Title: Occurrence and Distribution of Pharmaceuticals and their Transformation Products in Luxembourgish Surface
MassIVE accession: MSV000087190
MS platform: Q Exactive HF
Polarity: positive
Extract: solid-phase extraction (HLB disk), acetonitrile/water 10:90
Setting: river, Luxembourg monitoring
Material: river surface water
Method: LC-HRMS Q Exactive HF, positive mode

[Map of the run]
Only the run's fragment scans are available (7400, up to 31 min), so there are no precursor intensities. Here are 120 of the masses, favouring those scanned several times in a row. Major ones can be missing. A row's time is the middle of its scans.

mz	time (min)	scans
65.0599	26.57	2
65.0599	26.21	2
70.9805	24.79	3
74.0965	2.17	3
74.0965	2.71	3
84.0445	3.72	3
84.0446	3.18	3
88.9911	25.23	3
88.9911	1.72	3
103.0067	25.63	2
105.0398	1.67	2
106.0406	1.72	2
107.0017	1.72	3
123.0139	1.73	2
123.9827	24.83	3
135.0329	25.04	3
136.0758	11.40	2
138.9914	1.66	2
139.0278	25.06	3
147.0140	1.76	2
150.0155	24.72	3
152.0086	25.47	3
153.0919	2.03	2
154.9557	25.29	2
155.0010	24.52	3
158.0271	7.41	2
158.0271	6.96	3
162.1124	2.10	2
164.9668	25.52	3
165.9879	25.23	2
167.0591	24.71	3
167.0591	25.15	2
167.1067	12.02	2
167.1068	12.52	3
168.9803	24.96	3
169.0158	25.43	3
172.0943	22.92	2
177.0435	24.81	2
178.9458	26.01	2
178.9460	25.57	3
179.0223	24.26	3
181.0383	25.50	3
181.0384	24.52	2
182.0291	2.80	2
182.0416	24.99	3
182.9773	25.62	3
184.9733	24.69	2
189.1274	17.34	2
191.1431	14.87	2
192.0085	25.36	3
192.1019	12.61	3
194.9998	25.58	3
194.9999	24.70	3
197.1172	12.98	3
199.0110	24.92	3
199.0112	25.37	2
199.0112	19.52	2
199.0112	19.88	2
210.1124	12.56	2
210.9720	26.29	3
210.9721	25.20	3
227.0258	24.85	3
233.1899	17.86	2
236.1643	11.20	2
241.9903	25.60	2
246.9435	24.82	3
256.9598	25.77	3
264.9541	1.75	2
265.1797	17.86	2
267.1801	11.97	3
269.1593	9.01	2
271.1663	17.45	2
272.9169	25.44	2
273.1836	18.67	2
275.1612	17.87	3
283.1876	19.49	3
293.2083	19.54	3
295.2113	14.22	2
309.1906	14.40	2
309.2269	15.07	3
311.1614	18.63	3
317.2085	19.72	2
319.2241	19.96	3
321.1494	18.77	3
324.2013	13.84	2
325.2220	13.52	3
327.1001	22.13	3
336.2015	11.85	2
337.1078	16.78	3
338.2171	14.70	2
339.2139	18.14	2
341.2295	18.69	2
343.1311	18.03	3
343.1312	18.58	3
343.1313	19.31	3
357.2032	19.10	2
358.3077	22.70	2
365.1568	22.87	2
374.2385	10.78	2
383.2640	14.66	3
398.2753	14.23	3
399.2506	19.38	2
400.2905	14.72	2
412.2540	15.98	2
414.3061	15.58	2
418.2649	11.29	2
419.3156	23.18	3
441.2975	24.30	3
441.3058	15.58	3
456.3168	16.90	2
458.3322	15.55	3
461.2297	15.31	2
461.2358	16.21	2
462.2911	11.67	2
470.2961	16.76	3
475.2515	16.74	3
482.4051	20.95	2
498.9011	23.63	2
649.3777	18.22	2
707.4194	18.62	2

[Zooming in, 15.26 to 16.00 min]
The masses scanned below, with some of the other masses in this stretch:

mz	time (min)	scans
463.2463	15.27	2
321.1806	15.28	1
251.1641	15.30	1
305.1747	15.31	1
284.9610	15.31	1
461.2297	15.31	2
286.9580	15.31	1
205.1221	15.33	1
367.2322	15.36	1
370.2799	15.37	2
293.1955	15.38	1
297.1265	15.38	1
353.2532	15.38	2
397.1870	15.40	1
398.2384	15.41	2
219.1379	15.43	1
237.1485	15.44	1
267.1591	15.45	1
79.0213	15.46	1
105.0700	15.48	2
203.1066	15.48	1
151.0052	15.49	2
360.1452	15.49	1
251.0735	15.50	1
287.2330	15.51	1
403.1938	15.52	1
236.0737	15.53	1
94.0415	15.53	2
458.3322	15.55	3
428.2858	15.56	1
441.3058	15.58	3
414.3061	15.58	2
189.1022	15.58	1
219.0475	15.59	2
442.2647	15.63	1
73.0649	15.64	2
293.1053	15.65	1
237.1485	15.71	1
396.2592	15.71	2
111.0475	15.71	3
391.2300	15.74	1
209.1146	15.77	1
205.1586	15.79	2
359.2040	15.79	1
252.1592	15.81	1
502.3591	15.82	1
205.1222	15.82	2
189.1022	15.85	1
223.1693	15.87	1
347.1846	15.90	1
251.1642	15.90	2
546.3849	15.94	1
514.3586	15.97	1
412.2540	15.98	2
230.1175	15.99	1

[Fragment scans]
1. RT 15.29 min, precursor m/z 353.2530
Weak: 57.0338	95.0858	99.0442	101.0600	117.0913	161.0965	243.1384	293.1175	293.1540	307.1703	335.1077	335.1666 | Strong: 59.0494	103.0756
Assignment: [M+H]+ of C17H36O7; a weak lead is CC(O)COC(C)COC(C)COC(C)COC(C)COC(C)O or something close to it. Class: Organooxygen compounds.
Peak assignments: 59.0494: C3H7O+ | 103.0756: C5H11O2+ | 117.0913: C6H13O2+
Chance of each structure for C17H36O7 [M+H]+: CC(O)COC(C)COC(C)COC(C)COC(C)COC(C)O, p=0.08 | CC(O)COC(C)COC(C)COC(C)COC(C)COCCO (in silico), p=0.08 | CC(CO)OCC(C)OCC(C)OCC(C)OCC(C)OCCO (in silico), p=0.05 | something else, p=0.79

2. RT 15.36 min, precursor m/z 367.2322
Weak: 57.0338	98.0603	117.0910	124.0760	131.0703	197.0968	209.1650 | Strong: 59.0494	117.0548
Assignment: Tentative composition C17H35O8+.
Peak assignments: 59.0494: C3H7O+ | 117.0548: C5H9O3+ | 117.0910: C6H13O2+ | 131.0703: C6H11O3+

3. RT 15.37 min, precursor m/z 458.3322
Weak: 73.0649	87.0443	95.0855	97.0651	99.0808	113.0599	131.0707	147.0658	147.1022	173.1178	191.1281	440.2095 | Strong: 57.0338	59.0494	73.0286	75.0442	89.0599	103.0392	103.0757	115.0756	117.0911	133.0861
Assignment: Tentative composition C21H48NO9+.
Peak assignments: 57.0338: C3H5O+ | 59.0494: C3H7O+ | 73.0286: C3H5O2+ | 73.0649: C4H9O+ | 75.0442: C3H7O2+ | 87.0443: C4H7O2+ | 89.0599: C4H9O2+ | 95.0855: C7H11+ | 97.0651: C6H9O+ | 99.0808: C6H11O+ | 103.0392: C4H7O3+ | 103.0757: C5H11O2+ | 113.0599: C6H9O2+ | 115.0756: C6H11O2+ | 117.0911: C6H13O2+ | 131.0707: C6H11O3+ | 133.0861: C6H13O3+ | 147.0658: C6H11O4+ | 147.1022: C7H15O3+ | 173.1178: C9H17O3+ | 191.1281: C9H19O4+

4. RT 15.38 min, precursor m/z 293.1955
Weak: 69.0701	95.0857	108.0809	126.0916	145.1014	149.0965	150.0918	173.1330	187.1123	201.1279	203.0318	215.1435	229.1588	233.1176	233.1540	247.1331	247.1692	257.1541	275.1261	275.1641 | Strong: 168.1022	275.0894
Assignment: Low-mass fragments fit 173.1330 C13H17+, 149.0965 C10H13O+, 145.1014 C11H13+, 126.0916 C7H12NO+, 108.0809 C7H10N+, 69.0701 C5H9+.

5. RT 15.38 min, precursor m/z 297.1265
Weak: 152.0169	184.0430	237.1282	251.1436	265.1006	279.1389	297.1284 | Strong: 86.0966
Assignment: [M+H]+ of C14H20N2O3S; a weak lead is H-Phe-Met-OH, CSCCC(NC(=O)C(N)Cc1ccccc1)C(=O)O or something close to it. The call may need more than this one scan.
Peak assignments: 86.0966: C5H12N+ | 152.0169: C7H6NOS+ | 184.0430: C8H10NO2S+ | 297.1284: C14H21N2O3S+ precursor
Chance of each structure for C14H20N2O3S [M+H]+: H-Phe-Met-OH, CSCCC(NC(=O)C(N)Cc1ccccc1)C(=O)O, p=0.36 | something else, p=0.64

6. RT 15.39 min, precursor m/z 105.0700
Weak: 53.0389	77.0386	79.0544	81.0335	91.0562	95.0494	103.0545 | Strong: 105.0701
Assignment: Composition C8H9+; not identified further.

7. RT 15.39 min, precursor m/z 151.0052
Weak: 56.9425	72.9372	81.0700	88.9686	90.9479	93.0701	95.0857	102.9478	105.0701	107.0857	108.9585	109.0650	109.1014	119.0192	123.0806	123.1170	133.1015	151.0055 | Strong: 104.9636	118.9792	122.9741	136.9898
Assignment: Reads as inorganic or metal-containing ion.

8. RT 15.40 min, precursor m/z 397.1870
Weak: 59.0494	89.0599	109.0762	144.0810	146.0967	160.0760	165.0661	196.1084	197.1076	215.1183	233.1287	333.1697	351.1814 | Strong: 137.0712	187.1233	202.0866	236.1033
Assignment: C21H25N4O4+; most likely C21H24N4O4 as [M+H]+. No structure assigned. Class: Carboxylic acids and derivatives.
Peak assignments: 59.0494: C3H7O+ | 137.0712: C7H9N2O+ | 144.0810: C10H10N+ | 146.0967: C10H12N+ | 165.0661: C8H9N2O2+ | 187.1233: C12H15N2+ | 196.1084: C9H14N3O2+ | 197.1076: C13H13N2+ | 202.0866: C12H12NO2+ | 233.1287: C13H17N2O2+ | 236.1033: C11H14N3O3+

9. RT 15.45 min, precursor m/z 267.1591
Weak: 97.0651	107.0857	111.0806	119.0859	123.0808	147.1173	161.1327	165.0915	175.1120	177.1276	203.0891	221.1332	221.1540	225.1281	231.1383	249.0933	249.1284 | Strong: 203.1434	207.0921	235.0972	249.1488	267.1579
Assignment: Precursor loses H2O to 249.1488, 2 H2O to 231.1383, CH2O2 to 221.1540, CH2O2 + H2O to 203.1434. Low-mass fragments fit 165.0915 C10H13O2+, 161.1327 C12H17+, 147.1173 C11H15+, 123.0808 C8H11O+, 119.0859 C9H11+, 111.0806 C7H11O+, 107.0857 C8H11+, 97.0651 C6H9O+.

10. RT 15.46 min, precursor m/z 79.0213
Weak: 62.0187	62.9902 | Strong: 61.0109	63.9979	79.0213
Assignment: [M+H]+ of C2H6OS: Dimethyl sulfoxide, C[S+](C)[O-].
Peak assignments: 61.0109: C2H5S+ (H2O lost) | 79.0213: C2H7OS+ precursor
Chance of each structure for C2H6OS [M+H]+: Dimethyl sulfoxide, C[S+](C)[O-], p=0.90 | something else, p=0.10

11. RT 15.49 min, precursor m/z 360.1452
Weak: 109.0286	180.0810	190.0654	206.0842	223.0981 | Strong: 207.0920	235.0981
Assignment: C20H18N5O2+; most likely C20H17N5O2 as [M+H]+. No structure assigned. Class: Benzene and substituted derivatives.
Peak assignments: 180.0810: C13H10N+ | 190.0654: C14H8N+ | 207.0920: C14H11N2+ | 235.0981: C14H11N4+

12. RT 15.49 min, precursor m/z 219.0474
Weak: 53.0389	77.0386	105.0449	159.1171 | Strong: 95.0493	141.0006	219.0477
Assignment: Likely Diphenylsulfone, O=S(=O)(c1ccccc1)c1ccccc1 (C12H10O2S, [M+H]+). Class: Benzene and substituted derivatives.
Peak assignments: 53.0389: C4H5+ | 77.0386: C6H5+ phenyl | 95.0493: C6H7O+ | 141.0006: C6H5O2S+ from *S(=O)(=O)c1ccccc1 | 219.0477: C12H11O2S+ precursor
Chance of each structure for C12H10O2S [M+H]+: Diphenylsulfone, O=S(=O)(c1ccccc1)c1ccccc1, p=0.90 | something else, p=0.10

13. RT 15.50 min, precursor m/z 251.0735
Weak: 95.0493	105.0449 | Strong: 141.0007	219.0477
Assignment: Tentative composition C13H15O3S+.
Peak assignments: 95.0493: C6H7O+ | 141.0007: C6H5O2S+ | 219.0477: C12H11O2S+ (CH4O lost)

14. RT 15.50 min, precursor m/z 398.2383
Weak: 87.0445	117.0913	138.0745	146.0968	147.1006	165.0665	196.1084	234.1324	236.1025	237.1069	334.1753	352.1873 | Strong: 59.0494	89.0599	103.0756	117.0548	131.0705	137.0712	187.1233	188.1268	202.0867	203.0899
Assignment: Composition C17H36NO9+; not identified further. Class: Carboxylic acids and derivatives. This scan alone may not settle the call.
Peak assignments: 59.0494: C3H7O+ | 87.0445: C4H7O2+ | 89.0599: C4H9O2+ | 103.0756: C5H11O2+ | 117.0548: C5H9O3+ | 117.0913: C6H13O2+ | 131.0705: C6H11O3+ | 202.0867: C12H12NO2+

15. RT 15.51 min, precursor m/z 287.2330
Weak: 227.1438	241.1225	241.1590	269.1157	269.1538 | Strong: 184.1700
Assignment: Tentatively carboxymethyl-dimethyl-[3-(octanoylamino)propyl]azanium, CCCCCCCC(=O)NCCC[N+](C)(C)CC(=O)[O-] (C15H30N2O3, [M+H]+). Class: Carboxylic acids and derivatives. Another ion of the same compound would help confirm this.
Peak assignments: 184.1700: C11H22NO+

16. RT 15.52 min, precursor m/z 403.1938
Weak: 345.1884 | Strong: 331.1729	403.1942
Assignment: Tentative composition C17H32NaO9+.
Peak assignments: 331.1729: C14H28NaO7+ (C3H4O2 lost) | 345.1884: C15H30NaO7+ (C2H2O2 lost) | 403.1942: C17H32NaO9+ precursor

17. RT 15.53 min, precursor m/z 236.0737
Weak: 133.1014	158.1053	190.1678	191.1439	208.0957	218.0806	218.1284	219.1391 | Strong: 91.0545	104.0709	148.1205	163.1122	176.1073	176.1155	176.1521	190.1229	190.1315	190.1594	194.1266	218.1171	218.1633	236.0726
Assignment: Tentative composition C12H14NO2S+. Another ion of the same compound would help confirm this.

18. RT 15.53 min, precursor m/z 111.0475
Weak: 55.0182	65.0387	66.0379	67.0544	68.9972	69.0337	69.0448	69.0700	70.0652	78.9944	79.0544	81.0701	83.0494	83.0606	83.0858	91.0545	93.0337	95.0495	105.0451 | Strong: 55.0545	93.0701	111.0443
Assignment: No annotation.

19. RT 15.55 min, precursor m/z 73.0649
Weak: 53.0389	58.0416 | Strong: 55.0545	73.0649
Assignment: C4H9O+; most likely C4H8O as [M+H]+. No structure assigned. Class: Organooxygen compounds.
Peak assignments: 55.0545: C4H7+ (H2O lost) | 73.0649: C4H9O+ precursor
Chance of each structure for C4H8O [M+H]+: Butanone, CCC(C)=O, p=0.47 | 2-methylpropanal, CC(C)C=O, p=0.11 | something else, p=0.42

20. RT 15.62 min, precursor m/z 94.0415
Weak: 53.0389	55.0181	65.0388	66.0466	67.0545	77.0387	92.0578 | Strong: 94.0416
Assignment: Precursor loses CO to 66.0466. Low-mass fragments fit 65.0388 C5H5+, 53.0389 C4H5+.

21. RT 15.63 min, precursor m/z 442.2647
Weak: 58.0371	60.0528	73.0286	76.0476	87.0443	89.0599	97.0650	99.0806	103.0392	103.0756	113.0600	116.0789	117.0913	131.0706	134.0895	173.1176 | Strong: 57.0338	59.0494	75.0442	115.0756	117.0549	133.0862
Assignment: C19H40NO10+; most likely C19H36O10 as [M+NH4]+. No structure assigned.
Peak assignments: 57.0338: C3H5O+ | 59.0494: C3H7O+ | 73.0286: C3H5O2+ | 75.0442: C3H7O2+ | 87.0443: C4H7O2+ | 89.0599: C4H9O2+ | 97.0650: C6H9O+ | 99.0806: C6H11O+ | 103.0392: C4H7O3+ | 103.0756: C5H11O2+ | 113.0600: C6H9O2+ | 115.0756: C6H11O2+ | 117.0549: C5H9O3+ | 117.0913: C6H13O2+ | 131.0706: C6H11O3+ | 133.0862: C6H13O3+ | 173.1176: C9H17O3+

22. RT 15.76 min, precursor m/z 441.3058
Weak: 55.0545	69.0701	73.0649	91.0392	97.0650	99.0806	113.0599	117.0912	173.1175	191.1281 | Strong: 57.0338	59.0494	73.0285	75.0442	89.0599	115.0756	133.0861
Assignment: C21H45O9+; most likely C21H44O9 as [M+H]+. No structure assigned.
Peak assignments: 55.0545: C4H7+ | 57.0338: C3H5O+ | 59.0494: C3H7O+ | 69.0701: C5H9+ | 73.0285: C3H5O2+ | 73.0649: C4H9O+ | 75.0442: C3H7O2+ | 89.0599: C4H9O2+ | 91.0392: C3H7O3+ | 97.0650: C6H9O+ | 99.0806: C6H11O+ | 113.0599: C6H9O2+ | 115.0756: C6H11O2+ | 117.0912: C6H13O2+ | 133.0861: C6H13O3+ | 173.1175: C9H17O3+ | 191.1281: C9H19O4+
Chance of each structure for C21H44O9 [M+H]+: CC(O)COC(C)COCC(COCC(C)OCC(C)O)OCC(C)OCC(C)O, p=0.13 | CC(CO)OCC(C)OCC(C)OCC(C)OCC(C)OCC(C)OCC(O)CO, p=0.12 | CC(O)COC(CO)COC(C)COC(C)COC(C)COC(C)COC(C)CO (in silico), p=0.05 | CC(O)COC(C)COC(C)COC(C)COC(C)COC(C)COCC(O)CO, p=0.04 | something else, p=0.66

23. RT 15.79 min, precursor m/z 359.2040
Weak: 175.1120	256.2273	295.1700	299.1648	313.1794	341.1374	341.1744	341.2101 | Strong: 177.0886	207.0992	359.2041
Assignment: Composition C14H27N6O5+; not identified further. Class: Organonitrogen compounds. This scan alone may not settle the call.
Peak assignments: 177.0886: C7H9N6+ | 359.2041: C14H27N6O5+ precursor

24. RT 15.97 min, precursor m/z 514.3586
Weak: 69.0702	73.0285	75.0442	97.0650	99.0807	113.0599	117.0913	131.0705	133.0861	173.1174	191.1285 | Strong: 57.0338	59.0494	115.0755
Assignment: Tentative composition C24H52NO10+.
Peak assignments: 57.0338: C3H5O+ | 59.0494: C3H7O+ | 69.0702: C5H9+ | 73.0285: C3H5O2+ | 75.0442: C3H7O2+ | 97.0650: C6H9O+ | 99.0807: C6H11O+ | 113.0599: C6H9O2+ | 115.0755: C6H11O2+ | 117.0913: C6H13O2+ | 131.0705: C6H11O3+ | 133.0861: C6H13O3+ | 173.1174: C9H17O3+
Chance of each structure for C24H48O10 [M+NH4]+: CC(O)COC(C)COC(C)COC(C)C(=O)OC(C)COC(C)COC(C)COC(C)CO, p=0.12 | something else, p=0.88

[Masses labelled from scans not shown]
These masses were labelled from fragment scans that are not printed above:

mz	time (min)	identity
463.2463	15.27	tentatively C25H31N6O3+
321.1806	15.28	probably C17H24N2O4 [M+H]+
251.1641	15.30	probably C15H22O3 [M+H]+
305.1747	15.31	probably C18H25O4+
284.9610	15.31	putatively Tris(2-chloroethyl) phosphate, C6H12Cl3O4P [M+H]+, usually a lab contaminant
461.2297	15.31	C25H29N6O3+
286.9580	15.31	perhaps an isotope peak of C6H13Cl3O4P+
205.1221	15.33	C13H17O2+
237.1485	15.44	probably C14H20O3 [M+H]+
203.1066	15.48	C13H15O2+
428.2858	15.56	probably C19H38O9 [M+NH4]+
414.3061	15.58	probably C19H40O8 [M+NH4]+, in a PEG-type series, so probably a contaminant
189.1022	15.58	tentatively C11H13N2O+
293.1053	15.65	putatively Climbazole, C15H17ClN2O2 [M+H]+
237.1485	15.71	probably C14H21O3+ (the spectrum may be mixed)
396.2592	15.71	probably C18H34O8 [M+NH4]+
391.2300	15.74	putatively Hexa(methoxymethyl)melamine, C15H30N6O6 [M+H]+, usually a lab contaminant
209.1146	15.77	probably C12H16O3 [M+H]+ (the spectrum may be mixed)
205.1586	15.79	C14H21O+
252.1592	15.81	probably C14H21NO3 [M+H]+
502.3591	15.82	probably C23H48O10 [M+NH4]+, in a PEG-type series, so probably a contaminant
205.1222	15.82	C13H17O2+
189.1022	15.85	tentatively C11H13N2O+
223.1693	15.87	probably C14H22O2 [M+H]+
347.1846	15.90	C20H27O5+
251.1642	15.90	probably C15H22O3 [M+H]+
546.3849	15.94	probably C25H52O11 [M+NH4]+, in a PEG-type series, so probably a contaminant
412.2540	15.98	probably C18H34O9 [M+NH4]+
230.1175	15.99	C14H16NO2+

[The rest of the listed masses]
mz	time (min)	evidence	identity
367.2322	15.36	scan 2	tentatively C17H35O8+
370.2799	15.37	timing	probably [M+NH4]+ of the molecule that gives 353.2532 (tentatively CC(O)COC(C)COC(C)COC(C)COC(C)COC(C)O or an isomer), usually a lab contaminant
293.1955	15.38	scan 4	unassigned
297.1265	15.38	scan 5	tentatively H-Phe-Met-OH or an isomer, C14H20N2O3S [M+H]+
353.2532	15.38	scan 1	tentatively CC(O)COC(C)COC(C)COC(C)COC(C)COC(C)O or an isomer, C17H36O7 [M+H]+, usually a lab contaminant
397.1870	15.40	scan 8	probably C21H24N4O4 [M+H]+
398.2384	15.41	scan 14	probably C17H36NO9+
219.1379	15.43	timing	probably [M+H-H2O]+ of the molecule that gives 237.1485 (C14H20O3)
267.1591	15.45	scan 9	unassigned
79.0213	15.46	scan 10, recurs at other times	Dimethyl sulfoxide, C2H6OS [M+H]+, usually a lab contaminant (perhaps background, or a peak's tail)
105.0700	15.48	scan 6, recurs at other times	probably C8H9+ (perhaps background, or a peak's tail)
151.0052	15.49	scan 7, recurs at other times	probably an inorganic or metal-containing ion (perhaps background, or a peak's tail)
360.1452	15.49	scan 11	probably C20H17N5O2 [M+H]+
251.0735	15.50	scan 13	tentatively C13H15O3S+
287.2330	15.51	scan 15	tentatively carboxymethyl-dimethyl-[3-(octanoylamino)propyl]azanium, C15H30N2O3 [M+H]+, usually a lab contaminant
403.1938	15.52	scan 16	tentatively C17H32NaO9+
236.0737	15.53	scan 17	tentatively C12H14NO2S+
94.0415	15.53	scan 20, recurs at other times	unassigned (perhaps background, or a peak's tail)
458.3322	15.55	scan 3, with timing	probably [M+NH4]+ of the molecule that gives 441.3058 (C21H44O9)
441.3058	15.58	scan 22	probably C21H44O9 [M+H]+
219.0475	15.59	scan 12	likely Diphenylsulfone, C12H10O2S [M+H]+, usually a lab contaminant
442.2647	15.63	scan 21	probably C19H36O10 [M+NH4]+
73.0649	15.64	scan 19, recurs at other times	probably C4H8O [M+H]+ (perhaps background, or a peak's tail)
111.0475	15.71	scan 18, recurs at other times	unassigned (perhaps background, or a peak's tail)
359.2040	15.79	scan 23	probably C14H27N6O5+
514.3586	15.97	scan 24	tentatively C24H52NO10+

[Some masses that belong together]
- At 15.38 min, 2 masses probably come from one molecule, tentatively CC(O)COC(C)COC(C)COC(C)COC(C)COC(C)O or an isomer (C17H36O7), usually a lab contaminant: 353.2532 [M+H]+ and 370.2799 [M+NH4]+.
- At 15.44 min, 2 masses probably come from one molecule, C14H20O3: 237.1485 [M+H]+ and 219.1379 [M+H-H2O]+.
- At 15.58 min, 2 masses probably come from one molecule, C21H44O9: 441.3058 [M+H]+ and 458.3322 [M+NH4]+.